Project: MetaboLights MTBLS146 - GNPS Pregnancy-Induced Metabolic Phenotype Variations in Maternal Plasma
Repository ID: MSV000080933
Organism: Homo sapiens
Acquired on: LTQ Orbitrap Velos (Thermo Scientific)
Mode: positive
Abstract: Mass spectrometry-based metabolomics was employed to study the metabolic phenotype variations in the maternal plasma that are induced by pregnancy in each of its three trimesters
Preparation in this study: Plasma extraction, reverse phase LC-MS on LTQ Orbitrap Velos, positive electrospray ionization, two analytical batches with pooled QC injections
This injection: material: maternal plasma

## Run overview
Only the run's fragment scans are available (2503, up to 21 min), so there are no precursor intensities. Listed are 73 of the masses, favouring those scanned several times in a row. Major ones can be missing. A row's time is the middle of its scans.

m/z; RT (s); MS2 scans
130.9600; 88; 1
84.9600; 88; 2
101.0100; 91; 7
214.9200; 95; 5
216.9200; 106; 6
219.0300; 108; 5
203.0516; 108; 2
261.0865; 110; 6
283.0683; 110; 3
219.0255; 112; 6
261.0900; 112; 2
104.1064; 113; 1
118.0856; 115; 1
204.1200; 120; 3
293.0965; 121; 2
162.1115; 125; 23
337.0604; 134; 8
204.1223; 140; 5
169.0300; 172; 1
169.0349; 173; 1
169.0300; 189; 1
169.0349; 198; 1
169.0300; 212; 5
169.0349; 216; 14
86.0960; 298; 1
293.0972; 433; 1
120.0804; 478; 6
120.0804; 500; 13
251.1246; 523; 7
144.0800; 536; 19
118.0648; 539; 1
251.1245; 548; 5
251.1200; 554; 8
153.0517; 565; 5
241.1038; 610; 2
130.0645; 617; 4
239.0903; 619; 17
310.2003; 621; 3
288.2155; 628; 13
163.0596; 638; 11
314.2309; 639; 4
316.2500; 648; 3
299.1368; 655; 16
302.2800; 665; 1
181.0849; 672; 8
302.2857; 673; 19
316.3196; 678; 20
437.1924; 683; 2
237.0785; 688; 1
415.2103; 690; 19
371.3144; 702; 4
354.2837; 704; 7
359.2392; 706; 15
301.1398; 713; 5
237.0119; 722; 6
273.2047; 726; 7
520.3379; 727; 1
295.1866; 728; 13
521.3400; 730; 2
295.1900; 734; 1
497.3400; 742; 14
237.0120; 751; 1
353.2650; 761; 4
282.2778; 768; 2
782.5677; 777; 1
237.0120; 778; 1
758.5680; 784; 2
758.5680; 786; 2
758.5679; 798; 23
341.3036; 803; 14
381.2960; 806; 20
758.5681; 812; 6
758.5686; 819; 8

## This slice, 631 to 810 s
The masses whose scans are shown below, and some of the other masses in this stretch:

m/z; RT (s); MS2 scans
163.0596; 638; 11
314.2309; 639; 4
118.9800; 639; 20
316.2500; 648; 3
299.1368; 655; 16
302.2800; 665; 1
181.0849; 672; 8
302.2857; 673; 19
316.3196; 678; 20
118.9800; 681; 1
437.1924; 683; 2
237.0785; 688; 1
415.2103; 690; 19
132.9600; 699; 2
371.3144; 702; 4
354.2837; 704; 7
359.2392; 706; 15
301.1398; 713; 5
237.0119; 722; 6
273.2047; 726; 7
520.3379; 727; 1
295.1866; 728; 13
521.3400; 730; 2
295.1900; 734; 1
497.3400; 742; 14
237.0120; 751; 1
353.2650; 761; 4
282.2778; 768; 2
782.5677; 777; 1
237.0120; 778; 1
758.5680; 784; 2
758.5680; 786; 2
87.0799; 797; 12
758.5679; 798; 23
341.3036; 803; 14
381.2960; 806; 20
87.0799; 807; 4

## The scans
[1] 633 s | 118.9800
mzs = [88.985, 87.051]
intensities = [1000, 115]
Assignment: Likely inorganic or metal-containing ion. This scan alone may not settle the call.

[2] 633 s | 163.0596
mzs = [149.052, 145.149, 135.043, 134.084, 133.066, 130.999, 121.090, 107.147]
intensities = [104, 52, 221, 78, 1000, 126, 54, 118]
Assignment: Best ion formula, uncertain: C6H11O5+. This scan alone may not settle the call. Much of the strong signal is not assigned to this ion.

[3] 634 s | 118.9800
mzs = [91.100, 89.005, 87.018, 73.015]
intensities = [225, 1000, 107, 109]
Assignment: Likely inorganic or metal-containing ion. This scan alone may not settle the call.

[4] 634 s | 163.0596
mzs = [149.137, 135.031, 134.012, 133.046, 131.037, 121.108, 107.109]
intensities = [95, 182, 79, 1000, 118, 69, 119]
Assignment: Best ion formula, uncertain: C6H11O5+. This scan alone may not settle the call.

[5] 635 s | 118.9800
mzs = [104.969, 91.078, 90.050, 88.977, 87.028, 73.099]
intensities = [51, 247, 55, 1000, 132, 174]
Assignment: Likely inorganic or metal-containing ion. This scan alone may not settle the call.

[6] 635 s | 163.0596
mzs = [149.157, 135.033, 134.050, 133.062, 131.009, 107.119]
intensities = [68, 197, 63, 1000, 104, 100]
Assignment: Best ion formula, uncertain: C6H11O5+. This scan alone may not settle the call. Much of the strong signal is not assigned to this ion.

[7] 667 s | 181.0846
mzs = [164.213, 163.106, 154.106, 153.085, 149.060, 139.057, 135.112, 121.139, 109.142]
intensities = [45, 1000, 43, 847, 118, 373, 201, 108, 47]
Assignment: Best ion formula, uncertain: C10H13O3+. This scan alone may not settle the call. Much of the strong signal is not assigned to this ion.

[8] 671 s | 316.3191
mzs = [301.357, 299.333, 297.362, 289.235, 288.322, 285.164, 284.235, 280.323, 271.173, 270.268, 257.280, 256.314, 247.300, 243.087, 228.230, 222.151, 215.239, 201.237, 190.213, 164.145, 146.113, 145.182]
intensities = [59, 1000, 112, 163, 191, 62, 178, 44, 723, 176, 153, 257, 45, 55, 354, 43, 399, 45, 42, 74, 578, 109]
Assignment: Neutral losses: CO to 288.322. Best ion formula, uncertain: C19H42NO2+. This scan alone may not settle the call. Much of the strong signal is not assigned to this ion.

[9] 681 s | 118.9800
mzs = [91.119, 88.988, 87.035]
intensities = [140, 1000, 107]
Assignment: Likely inorganic or metal-containing ion. This scan alone may not settle the call.

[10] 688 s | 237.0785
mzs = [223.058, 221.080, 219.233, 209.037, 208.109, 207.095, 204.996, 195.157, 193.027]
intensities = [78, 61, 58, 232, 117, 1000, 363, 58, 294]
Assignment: Likely siloxane background ion. This scan alone may not settle the call.

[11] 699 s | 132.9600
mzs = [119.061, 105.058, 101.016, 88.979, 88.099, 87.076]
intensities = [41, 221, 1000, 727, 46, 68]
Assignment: Likely inorganic or metal-containing ion. This scan alone may not settle the call.

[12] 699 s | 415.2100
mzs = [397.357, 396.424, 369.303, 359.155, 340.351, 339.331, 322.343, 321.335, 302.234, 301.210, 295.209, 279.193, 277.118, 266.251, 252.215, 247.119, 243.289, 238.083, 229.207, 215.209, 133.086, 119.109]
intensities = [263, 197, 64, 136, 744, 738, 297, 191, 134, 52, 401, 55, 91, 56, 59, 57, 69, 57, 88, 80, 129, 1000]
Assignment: Best ion formula, uncertain: C24H31O6+. This scan alone may not settle the call. Much of the strong signal is not assigned to this ion.

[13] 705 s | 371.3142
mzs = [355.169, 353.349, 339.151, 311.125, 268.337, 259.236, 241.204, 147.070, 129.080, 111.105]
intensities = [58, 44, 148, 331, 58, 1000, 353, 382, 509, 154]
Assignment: Best ion formula, uncertain: C22H43O4+. This scan alone may not settle the call. Much of the strong signal is not assigned to this ion.

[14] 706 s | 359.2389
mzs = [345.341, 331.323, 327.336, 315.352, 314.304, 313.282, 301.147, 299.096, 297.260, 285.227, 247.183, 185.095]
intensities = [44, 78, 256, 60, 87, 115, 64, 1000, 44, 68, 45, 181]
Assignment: Likely siloxane background ion. This scan alone may not settle the call.

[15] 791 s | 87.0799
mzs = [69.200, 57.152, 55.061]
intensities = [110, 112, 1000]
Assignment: Best ion formula, uncertain: C5H11O+. This scan alone may not settle the call. Much of the strong signal is not assigned to this ion.

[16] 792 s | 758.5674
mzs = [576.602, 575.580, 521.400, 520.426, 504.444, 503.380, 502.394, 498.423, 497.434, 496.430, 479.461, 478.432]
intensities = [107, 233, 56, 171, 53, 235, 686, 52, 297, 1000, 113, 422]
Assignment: Probably PC 34:2, C42H80NO8P, as [M+H]+. This scan alone may not settle the call.

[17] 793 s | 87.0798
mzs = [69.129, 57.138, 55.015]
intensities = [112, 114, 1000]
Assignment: Best ion formula, uncertain: C5H11O+. This scan alone may not settle the call. Much of the strong signal is not assigned to this ion.

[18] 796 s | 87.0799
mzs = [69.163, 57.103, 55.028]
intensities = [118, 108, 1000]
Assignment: Ion formula C5H11O+; adduct and structure open. This scan alone may not settle the call. Much of the strong signal is not assigned to this ion.

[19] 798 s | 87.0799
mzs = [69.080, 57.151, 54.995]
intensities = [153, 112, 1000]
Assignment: Ion formula C5H11O+; adduct and structure open. This scan alone may not settle the call. Much of the strong signal is not assigned to this ion.

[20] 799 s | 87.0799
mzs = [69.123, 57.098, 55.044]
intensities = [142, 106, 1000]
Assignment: Ion formula C5H11O+; adduct and structure open. This scan alone may not settle the call. Much of the strong signal is not assigned to this ion.

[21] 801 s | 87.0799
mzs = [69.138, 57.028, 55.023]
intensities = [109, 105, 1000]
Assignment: Best ion formula, uncertain: C5H11O+. This scan alone may not settle the call. Much of the strong signal is not assigned to this ion.

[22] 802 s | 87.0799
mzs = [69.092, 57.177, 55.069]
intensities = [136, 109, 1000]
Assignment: Ion formula C5H11O+; adduct and structure open. This scan alone may not settle the call. Much of the strong signal is not assigned to this ion.

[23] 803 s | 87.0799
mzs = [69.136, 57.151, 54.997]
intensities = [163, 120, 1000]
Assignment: Best ion formula, uncertain: C5H11O+. This scan alone may not settle the call. Much of the strong signal is not assigned to this ion.

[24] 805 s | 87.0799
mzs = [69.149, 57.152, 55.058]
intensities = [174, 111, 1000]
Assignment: Ion formula C5H11O+; adduct and structure open. This scan alone may not settle the call. Much of the strong signal is not assigned to this ion.

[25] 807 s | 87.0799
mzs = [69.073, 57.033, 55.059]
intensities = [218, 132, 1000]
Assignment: Best ion formula, uncertain: C5H11O+. Much of the strong signal is not assigned to this ion.

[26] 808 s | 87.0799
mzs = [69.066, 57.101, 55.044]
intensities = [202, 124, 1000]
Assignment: Best ion formula, uncertain: C5H11O+. Much of the strong signal is not assigned to this ion.

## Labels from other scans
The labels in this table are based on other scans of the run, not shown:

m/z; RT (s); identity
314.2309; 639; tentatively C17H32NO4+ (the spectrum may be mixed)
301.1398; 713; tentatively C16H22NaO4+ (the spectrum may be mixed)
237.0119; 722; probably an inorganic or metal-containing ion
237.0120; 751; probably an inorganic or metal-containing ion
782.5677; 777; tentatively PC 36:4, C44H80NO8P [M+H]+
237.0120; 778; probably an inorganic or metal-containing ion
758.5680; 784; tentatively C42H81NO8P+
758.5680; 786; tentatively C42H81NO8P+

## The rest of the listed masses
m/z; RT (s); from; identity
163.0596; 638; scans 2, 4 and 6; tentatively C6H11O5+ (the spectrum may be mixed)
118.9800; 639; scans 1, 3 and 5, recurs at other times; probably an inorganic or metal-containing ion (perhaps background, or a peak's tail)
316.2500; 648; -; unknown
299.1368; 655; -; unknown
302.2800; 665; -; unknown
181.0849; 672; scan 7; tentatively C10H13O3+ (the spectrum may be mixed)
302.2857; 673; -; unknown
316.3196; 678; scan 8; tentatively C19H42NO2+ (the spectrum may be mixed)
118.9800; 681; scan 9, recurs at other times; probably an inorganic or metal-containing ion (perhaps background, or a peak's tail)
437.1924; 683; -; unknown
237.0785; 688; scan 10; probably a siloxane background ion
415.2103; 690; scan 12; tentatively C24H31O6+ (the spectrum may be mixed)
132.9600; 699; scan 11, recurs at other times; probably an inorganic or metal-containing ion (perhaps background, or a peak's tail)
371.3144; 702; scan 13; tentatively C22H43O4+ (the spectrum may be mixed)
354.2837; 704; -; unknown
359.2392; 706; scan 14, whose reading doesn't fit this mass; unknown
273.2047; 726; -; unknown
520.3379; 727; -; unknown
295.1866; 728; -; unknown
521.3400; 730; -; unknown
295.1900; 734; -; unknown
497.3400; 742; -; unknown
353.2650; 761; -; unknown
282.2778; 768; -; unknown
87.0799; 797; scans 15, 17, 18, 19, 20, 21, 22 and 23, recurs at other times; tentatively C5H11O+ (the spectrum may be mixed) (perhaps background, or a peak's tail)
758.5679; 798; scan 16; likely PC 34:2, C42H80NO8P [M+H]+
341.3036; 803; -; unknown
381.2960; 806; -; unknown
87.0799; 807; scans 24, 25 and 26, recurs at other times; probably C5H11O+ (the spectrum may be mixed) (perhaps background, or a peak's tail)